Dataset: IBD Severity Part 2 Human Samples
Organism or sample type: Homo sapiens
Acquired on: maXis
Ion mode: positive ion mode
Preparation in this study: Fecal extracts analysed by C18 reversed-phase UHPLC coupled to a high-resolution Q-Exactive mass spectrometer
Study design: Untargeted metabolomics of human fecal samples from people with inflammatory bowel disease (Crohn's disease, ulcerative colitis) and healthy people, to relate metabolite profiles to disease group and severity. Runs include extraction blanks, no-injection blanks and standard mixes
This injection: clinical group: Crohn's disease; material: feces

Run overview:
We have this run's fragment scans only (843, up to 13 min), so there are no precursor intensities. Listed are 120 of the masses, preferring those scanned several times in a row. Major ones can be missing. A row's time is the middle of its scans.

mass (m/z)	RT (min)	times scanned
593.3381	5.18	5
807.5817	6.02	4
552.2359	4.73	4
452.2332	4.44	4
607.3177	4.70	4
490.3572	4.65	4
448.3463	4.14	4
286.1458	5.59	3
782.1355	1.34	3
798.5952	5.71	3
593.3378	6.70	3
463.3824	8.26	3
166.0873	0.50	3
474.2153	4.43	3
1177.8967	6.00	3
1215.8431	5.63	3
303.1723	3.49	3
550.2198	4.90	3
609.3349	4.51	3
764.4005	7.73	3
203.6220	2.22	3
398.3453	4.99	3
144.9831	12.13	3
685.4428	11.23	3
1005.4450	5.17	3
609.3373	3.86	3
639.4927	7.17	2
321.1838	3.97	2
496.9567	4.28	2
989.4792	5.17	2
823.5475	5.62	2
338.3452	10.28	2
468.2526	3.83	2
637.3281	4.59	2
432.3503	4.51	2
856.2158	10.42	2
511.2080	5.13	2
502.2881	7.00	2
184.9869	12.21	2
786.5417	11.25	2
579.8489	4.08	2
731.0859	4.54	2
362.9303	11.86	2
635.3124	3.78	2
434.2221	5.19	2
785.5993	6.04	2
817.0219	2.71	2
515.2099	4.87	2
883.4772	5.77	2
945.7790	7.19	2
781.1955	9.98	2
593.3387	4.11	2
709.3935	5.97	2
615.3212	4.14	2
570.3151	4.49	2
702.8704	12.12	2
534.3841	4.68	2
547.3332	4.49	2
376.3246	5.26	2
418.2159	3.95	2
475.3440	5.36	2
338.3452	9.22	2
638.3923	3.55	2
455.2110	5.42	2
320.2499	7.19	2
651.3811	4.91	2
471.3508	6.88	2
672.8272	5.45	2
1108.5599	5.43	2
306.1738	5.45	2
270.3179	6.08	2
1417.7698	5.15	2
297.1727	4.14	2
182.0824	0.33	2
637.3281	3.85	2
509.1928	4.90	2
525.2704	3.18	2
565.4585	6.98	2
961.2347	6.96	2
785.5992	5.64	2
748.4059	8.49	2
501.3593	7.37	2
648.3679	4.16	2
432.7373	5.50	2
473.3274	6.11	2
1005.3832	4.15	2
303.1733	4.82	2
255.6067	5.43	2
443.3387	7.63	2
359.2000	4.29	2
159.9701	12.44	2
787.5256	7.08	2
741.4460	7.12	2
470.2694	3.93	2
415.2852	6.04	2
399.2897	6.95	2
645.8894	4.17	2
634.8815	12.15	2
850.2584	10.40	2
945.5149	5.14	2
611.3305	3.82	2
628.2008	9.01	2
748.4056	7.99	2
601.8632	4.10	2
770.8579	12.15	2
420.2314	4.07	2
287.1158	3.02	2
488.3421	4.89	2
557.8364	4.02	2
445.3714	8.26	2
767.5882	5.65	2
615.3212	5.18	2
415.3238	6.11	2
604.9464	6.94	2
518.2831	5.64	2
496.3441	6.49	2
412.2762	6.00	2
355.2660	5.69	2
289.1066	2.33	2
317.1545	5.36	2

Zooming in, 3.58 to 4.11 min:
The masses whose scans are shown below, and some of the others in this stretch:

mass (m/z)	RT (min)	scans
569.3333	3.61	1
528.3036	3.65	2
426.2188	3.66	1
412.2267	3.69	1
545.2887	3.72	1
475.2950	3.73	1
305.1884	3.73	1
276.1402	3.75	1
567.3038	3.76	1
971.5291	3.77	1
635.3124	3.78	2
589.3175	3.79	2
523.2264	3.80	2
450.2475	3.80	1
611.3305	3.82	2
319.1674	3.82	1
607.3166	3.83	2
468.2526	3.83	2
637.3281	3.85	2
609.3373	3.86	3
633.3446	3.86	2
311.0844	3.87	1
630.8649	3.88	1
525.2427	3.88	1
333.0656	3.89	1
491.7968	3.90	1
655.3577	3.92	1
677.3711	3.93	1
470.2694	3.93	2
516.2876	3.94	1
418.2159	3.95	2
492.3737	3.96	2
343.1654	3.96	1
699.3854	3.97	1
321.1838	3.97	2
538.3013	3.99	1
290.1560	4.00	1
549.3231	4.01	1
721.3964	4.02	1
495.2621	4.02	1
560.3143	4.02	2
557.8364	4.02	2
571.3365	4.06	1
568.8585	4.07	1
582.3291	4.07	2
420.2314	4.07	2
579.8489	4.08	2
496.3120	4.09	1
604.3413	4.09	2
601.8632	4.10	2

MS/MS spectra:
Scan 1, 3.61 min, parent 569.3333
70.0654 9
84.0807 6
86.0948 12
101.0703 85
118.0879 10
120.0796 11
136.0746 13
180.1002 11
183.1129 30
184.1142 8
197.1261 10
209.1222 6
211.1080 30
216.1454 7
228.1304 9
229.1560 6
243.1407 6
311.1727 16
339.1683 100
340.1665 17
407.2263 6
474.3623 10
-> Ion C26H45N6O8+, likely [M+H]+ of C26H44N6O8; structure open.
Possible structures for C26H44N6O8 [M+H]+ (probability): CCC(C)C(NC(=O)C(CCC(N)=O)NC(=O)C(NC(=O)C1CCC(=O)N1)C(C)C)C(=O)NC(C(=O)O)C(C)C (in silico), p=0.06; CC(C)CC(NC(=O)C(CCC(N)=O)NC(=O)C(NC(=O)C1CCC(=O)N1)C(C)C)C(=O)NC(C(=O)O)C(C)C (in silico), p=0.05; not listed, p=0.89
Fragment ions: m/z 70.0654 C4H8N+; m/z 84.0807 C5H10N+; m/z 101.0703 C4H9N2O+; m/z 120.0796 C8H10N+; m/z 136.0746 C8H10NO+; m/z 180.1002 C8H12N4O+•; m/z 183.1129 C9H15N2O2+; m/z 211.1080 C10H15N2O3+; m/z 216.1454 C8H18N5O2+; m/z 228.1304 C5H18N5O5+; m/z 339.1683 C17H25NO6+•; m/z 407.2263 C20H31N4O5+

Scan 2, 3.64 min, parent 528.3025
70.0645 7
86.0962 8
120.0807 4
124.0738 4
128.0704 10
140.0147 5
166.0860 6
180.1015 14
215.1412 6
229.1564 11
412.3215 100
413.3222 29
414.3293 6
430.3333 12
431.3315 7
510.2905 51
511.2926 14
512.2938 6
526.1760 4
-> Ion C27H46NO7S+, likely [M+H]+ of C27H45NO7S; structure open.
Fragment ions: m/z 70.0645 C4H8N+; m/z 86.0962 C5H12N+; m/z 120.0807 C8H10N+; m/z 128.0704 C6H10NO2+; m/z 166.0860 C9H12NO2+; m/z 180.1015 C10H14NO2+; m/z 412.3215 C24H46NO2S+

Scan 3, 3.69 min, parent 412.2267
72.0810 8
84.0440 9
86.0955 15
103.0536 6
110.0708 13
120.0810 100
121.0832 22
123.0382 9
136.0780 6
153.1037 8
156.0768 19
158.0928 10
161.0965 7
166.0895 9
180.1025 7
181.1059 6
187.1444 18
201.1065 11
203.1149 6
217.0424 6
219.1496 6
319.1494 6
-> Ion formula probably C23H30N3O4+.
Possible structures for C23H29N3O4 [M+H]+ (probability): Phe-Val-Phe, CC(C)C(NC(=O)C(N)Cc1ccccc1)C(=O)NC(Cc1ccccc1)C(=O)O, p=0.23; Phe-Phe-Val, CC(C)C(NC(=O)C(Cc1ccccc1)NC(=O)C(N)Cc1ccccc1)C(=O)O, p=0.09; Val-Phe-Phe, CC(C)C(N)C(=O)NC(Cc1ccccc1)C(=O)NC(Cc1ccccc1)C(=O)O, p=0.07; not listed, p=0.61
Fragment ions: m/z 72.0810 C4H10N+; m/z 84.0440 C4H6NO+; m/z 86.0955 C5H12N+; m/z 103.0536 C8H7+; m/z 110.0708 C5H8N3+; m/z 120.0810 C8H10N+; m/z 156.0768 C6H10N3O2+; m/z 158.0928 C6H12N3O2+; m/z 161.0965 C11H13O+; m/z 180.1025 C10H14NO2+; m/z 187.1444 C9H19N2O2+; m/z 219.1496 C13H19N2O+

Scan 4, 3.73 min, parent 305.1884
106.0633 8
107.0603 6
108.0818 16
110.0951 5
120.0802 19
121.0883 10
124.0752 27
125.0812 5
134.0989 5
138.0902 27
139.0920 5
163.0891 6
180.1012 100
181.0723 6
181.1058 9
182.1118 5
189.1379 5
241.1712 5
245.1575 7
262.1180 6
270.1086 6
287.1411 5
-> The ion is C17H25N2O3+. This scan alone may not settle the call.
Fragment ions: m/z 107.0603 C6H7N2+; m/z 120.0802 C8H10N+; m/z 124.0752 C7H10NO+; m/z 138.0902 C8H12NO+; m/z 180.1012 C10H14NO2+; m/z 189.1379 C12H17N2+

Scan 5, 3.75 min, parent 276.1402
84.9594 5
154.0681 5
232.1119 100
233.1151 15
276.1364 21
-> Ranked ion formulas (unconfirmed): C19H18NO+ 0.79. If right, neutral C19H17NO, [M+H]+.

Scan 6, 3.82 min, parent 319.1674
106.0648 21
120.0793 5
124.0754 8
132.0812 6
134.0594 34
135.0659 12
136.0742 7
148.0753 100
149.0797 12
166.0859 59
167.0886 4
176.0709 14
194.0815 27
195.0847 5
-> Ion C17H23N2O4+, likely [M+H]+ of C17H22N2O4; structure open.
Fragment ions: m/z 106.0648 C7H8N+; m/z 124.0754 C7H10NO+; m/z 132.0812 C9H10N+; m/z 134.0594 C8H8NO+; m/z 148.0753 C9H10NO+; m/z 166.0859 C9H12NO2+; m/z 176.0709 C10H10NO2+; m/z 194.0815 C10H12NO3+

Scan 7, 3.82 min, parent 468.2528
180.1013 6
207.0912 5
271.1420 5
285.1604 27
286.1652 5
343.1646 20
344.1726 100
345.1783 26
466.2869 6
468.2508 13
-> Ion formula probably C26H34N3O5+. This scan alone may not settle the call.
Fragment ions: m/z 180.1013 C10H14NO2+; m/z 207.0912 C14H11N2+; m/z 285.1604 C17H21N2O2+; m/z 343.1646 C19H23N2O4+; m/z 344.1726 C19H24N2O4+•; m/z 468.2508 precursor

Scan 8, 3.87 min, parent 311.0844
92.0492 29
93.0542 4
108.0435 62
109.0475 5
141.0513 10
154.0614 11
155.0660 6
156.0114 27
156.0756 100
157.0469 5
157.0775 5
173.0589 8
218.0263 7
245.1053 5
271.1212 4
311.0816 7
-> Likely Sulfadimethoxine, COc1cc(NS(=O)(=O)c2ccc(N)cc2)nc(OC)n1 (C12H14N4O4S, [M+H]+).
Possible structures for C12H14N4O4S [M+H]+ (probability): Sulfadimethoxine, COc1cc(NS(=O)(=O)c2ccc(N)cc2)nc(OC)n1, p=0.77; sulphamoprine, COc1cc(OC)nc(NS(=O)(=O)c2ccc(N)cc2)n1, p=0.09; Sulfadoxine, COc1ncnc(NS(=O)(=O)c2ccc(N)cc2)c1OC, p=0.05; not listed, p=0.09
Fragment ions: m/z 92.0492 C6H6N+ (piece *c1ccc(N)cc1); m/z 108.0435 C6H6NO+; m/z 154.0614 C6H8N3O2+ (piece *Nc1cc(OC)nc(OC)n1); m/z 156.0114 C6H6NO2S+ (piece *S(=O)(=O)c1ccc(N)cc1); m/z 156.0756 C6H10N3O2+ (piece *Nc1cc(OC)nc(OC)n1); m/z 218.0263 C11H8NO2S+ (loss of CH7N3O2); m/z 311.0816 precursor

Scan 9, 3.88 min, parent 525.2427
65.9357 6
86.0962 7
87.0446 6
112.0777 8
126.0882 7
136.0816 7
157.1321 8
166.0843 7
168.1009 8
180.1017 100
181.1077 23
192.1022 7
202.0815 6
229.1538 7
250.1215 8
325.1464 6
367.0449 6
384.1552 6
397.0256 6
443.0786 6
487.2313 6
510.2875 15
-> Fragments with one fitting formula: 87.0446 C4H7O2+, 86.0962 C5H12N+.

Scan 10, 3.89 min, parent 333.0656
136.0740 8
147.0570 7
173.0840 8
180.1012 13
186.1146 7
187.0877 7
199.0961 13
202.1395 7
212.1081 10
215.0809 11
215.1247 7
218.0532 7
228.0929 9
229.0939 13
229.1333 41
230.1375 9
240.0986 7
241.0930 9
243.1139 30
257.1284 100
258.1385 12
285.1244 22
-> Comes out with scan 8, and together they fit one molecule, C12H14N4O4S, as [M+H]+ there and [M+Na]+ here. So this ion is probably C12H14N4NaO4S+.

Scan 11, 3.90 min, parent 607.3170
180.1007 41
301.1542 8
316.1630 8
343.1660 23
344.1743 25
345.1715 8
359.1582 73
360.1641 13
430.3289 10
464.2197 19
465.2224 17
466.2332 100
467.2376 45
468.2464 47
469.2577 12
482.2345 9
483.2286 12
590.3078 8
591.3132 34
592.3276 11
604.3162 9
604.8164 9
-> Ion formula probably C33H43N4O7+. Class: Tetrapyrroles and derivatives.
Fragment ions: m/z 180.1007 C10H14NO2+; m/z 301.1542 C17H21N2O3+; m/z 343.1660 C19H23N2O4+; m/z 344.1743 C22H22N3O+; m/z 359.1582 C19H23N2O5+; m/z 464.2197 C31H30NO3+; m/z 466.2332 C26H32N3O5+; m/z 468.2464 C26H34N3O5+; m/z 483.2286 C30H31N2O4+

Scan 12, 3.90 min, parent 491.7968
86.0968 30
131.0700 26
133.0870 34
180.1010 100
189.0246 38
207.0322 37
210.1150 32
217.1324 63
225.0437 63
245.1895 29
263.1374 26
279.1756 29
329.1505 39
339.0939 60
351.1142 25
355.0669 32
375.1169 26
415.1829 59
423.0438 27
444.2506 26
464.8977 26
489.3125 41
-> Fragments with one fitting formula: 131.0700 C6H11O3+, 86.0968 C5H12N+. Commonly read as 86.0968 (leucine or isoleucine immonium), though other structures fit.

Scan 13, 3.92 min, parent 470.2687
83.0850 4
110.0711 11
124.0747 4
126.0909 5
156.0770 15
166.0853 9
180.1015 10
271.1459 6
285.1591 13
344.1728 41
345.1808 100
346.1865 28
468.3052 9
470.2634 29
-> Ranked ion formulas (unconfirmed): C26H36N3O5+ 0.17.

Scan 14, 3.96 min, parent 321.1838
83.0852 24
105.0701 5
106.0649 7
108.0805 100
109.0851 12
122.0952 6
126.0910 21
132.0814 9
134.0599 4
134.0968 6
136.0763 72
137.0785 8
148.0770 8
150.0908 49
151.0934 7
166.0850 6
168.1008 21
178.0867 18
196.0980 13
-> Ion C17H25N2O4+, likely [M+H]+ of C17H24N2O4; structure open. This scan alone may not settle the call.
Fragment ions: m/z 83.0852 C6H11+; m/z 105.0701 C8H9+; m/z 106.0649 C7H8N+; m/z 108.0805 C7H10N+; m/z 126.0910 C7H12NO+; m/z 132.0814 C9H10N+; m/z 134.0599 C8H8NO+; m/z 134.0968 C9H12N+; m/z 136.0763 C8H10NO+; m/z 150.0908 C9H12NO+; m/z 166.0850 C9H12NO2+; m/z 168.1008 C9H14NO2+; m/z 178.0867 C10H12NO2+

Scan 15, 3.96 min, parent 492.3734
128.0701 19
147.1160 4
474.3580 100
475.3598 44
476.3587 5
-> Ion C29H50NO5+, likely [M+H]+ of C29H49NO5; structure open. Class: Steroids and steroid derivatives.
Fragment ions: m/z 128.0701 C6H10NO2+; m/z 147.1160 C11H15+; m/z 474.3580 C29H48NO4+ (loss of H2O)

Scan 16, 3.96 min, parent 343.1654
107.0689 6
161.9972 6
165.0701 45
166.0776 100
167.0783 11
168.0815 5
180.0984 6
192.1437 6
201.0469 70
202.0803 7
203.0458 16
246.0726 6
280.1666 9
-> Comes out with scan 14, and together they fit one molecule, C17H24N2O4, as [M+H]+ there and [M+Na]+ here. So this ion is probably C17H24N2NaO4+.
Fragment ions: m/z 165.0701 C13H9+; m/z 166.0776 C13H10+•; m/z 180.0984 C8H15NNaO2+; m/z 246.0726 C11H13NNaO4+ (loss of C6H11N)

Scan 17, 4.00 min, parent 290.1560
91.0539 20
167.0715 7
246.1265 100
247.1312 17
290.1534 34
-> Ion formula probably C20H20NO+.
Fragment ions: m/z 91.0539 C7H7+; m/z 246.1265 C18H16N+ (loss of C2H4O); m/z 290.1534 precursor

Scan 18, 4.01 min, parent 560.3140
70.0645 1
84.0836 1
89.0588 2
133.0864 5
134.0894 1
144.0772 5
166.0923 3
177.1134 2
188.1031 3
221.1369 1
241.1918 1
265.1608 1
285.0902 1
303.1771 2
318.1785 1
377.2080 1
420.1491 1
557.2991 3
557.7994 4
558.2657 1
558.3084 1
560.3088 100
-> Fragments with one fitting formula: 133.0864 C6H13O3+, 89.0588 C4H9O2+, 70.0645 C4H8N+. Commonly read as 133.0864 (polyethylene glycol unit), 89.0588 (polyethylene glycol unit), 70.0645 (proline immonium), though other structures fit.

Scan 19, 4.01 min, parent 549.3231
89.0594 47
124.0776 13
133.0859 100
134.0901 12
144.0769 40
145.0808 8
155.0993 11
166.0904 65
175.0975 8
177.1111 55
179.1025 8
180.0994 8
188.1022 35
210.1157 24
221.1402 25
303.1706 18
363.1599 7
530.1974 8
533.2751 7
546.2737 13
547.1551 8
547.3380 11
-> Fragments with one fitting formula: 133.0859 C6H13O3+, 89.0594 C4H9O2+. Commonly read as 133.0859 (polyethylene glycol unit), 89.0594 (polyethylene glycol unit), though other structures fit.

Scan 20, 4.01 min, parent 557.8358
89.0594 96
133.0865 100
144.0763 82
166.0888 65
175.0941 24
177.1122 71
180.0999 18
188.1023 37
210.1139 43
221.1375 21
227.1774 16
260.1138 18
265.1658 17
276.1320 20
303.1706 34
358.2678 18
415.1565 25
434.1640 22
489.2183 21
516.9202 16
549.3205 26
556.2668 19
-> Fragments with one fitting formula: 144.0763 C5H10N3O2+, 89.0594 C4H9O2+. Commonly read as 89.0594 (polyethylene glycol unit), though other structures fit.

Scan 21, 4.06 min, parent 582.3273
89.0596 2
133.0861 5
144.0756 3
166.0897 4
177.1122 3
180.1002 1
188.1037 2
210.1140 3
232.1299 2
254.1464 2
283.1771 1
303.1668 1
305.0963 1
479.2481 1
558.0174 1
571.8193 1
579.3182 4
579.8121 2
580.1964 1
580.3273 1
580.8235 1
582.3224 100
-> Fragments with one fitting formula: 144.0756 C5H10N3O2+, 133.0861 C6H13O3+, 89.0596 C4H9O2+. Commonly read as 133.0861 (polyethylene glycol unit), 89.0596 (polyethylene glycol unit), though other structures fit.

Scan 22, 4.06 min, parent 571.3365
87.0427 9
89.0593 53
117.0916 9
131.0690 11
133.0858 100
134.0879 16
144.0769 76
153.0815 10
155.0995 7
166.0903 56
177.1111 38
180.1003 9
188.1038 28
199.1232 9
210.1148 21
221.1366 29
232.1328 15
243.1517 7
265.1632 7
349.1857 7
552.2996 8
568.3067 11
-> Fragments with one fitting formula: 133.0858 C6H13O3+, 89.0593 C4H9O2+. Commonly read as 133.0858 (polyethylene glycol unit), 89.0593 (polyethylene glycol unit), though other structures fit.

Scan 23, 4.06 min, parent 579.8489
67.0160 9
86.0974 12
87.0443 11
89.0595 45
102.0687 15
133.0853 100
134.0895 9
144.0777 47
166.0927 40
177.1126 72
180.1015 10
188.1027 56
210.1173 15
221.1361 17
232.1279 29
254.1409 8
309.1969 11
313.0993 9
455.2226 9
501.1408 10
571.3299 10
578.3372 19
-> Fragments with one fitting formula: 89.0595 C4H9O2+, 87.0443 C4H7O2+. Commonly read as 89.0595 (polyethylene glycol unit), though other structures fit.

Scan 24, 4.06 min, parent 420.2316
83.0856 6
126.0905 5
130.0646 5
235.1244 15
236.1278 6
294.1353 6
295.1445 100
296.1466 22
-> Ion formula probably C25H30N3O3+.
Fragment ions: m/z 83.0856 C6H11+; m/z 126.0905 C7H12NO+; m/z 130.0646 C9H8N+; m/z 295.1445 C18H19N2O2+

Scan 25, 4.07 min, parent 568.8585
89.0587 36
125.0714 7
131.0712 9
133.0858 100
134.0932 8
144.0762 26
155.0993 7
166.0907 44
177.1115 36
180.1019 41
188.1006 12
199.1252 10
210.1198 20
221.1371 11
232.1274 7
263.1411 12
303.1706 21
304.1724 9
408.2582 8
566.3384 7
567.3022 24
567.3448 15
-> Fragments with one fitting formula: 144.0762 C5H10N3O2+, 133.0858 C6H13O3+, 125.0714 C6H9N2O+, 89.0587 C4H9O2+. Commonly read as 133.0858 (polyethylene glycol unit), 89.0587 (polyethylene glycol unit), though other structures fit.

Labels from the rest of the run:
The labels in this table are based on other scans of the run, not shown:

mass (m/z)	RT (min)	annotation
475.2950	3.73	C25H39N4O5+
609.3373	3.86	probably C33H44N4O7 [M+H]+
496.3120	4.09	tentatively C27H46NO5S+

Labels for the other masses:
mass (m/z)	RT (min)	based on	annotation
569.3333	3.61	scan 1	probably C26H44N6O8 [M+H]+
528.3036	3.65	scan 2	probably C27H45NO7S [M+H]+
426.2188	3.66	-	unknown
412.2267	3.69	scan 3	tentatively C23H30N3O4+
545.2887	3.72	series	likely an ethoxylated polymer, in a series with steps of C2H4O
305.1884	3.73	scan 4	probably C17H25N2O3+
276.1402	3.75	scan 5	unknown
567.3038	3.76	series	likely an ethoxylated polymer, in a series with steps of C2H4O
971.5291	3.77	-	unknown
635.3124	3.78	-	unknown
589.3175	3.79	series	likely an ethoxylated polymer, in a series with steps of C2H4O
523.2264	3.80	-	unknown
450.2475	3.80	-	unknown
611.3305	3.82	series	likely an ethoxylated polymer, in a series with steps of C2H4O
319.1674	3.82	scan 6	probably C17H22N2O4 [M+H]+
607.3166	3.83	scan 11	tentatively C33H43N4O7+
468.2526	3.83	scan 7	tentatively C26H34N3O5+
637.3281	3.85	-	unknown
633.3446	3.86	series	likely an ethoxylated polymer, in a series with steps of C2H4O
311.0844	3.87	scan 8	likely Sulfadimethoxine, C12H14N4O4S [M+H]+, often an added standard
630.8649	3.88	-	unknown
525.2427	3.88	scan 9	unknown
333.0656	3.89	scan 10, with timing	probably [M+Na]+ of the molecule that gives 311.0844 (likely Sulfadimethoxine), often an added standard
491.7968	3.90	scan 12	unknown
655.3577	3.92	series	likely an ethoxylated polymer, in a series with steps of C2H4O
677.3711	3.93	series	likely an ethoxylated polymer, in a series with steps of C2H4O
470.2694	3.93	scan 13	unknown
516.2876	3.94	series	likely an ethoxylated polymer, in a series with steps of C2H4O
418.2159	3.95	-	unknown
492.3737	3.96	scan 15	probably C29H49NO5 [M+H]+
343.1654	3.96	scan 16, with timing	probably [M+Na]+ of the molecule that gives 321.1838 (C17H24N2O4)
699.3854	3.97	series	likely an ethoxylated polymer, in a series with steps of C2H4O
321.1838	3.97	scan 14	probably C17H24N2O4 [M+H]+
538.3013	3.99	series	likely an ethoxylated polymer, in a series with steps of C2H4O
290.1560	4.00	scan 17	tentatively C20H20NO+
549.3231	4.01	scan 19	unknown
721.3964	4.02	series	likely an ethoxylated polymer, in a series with steps of C2H4O
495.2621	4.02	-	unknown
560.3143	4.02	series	likely an ethoxylated polymer, in a series with steps of C2H4O
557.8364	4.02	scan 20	unknown
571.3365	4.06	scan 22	unknown
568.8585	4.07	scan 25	unknown
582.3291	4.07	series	likely an ethoxylated polymer, in a series with steps of C2H4O
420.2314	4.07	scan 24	tentatively C25H30N3O3+
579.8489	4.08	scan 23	unknown
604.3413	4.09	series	likely an ethoxylated polymer, in a series with steps of C2H4O
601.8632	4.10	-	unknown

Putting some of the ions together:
- At 3.87 min, 2 masses probably come from one molecule, likely Sulfadimethoxine (C12H14N4O4S), often an added standard: 311.0844 [M+H]+ and 333.0656 [M+Na]+.
- At 3.97 min, 2 masses probably come from one molecule, C17H24N2O4: 321.1838 [M+H]+ and 343.1654 [M+Na]+.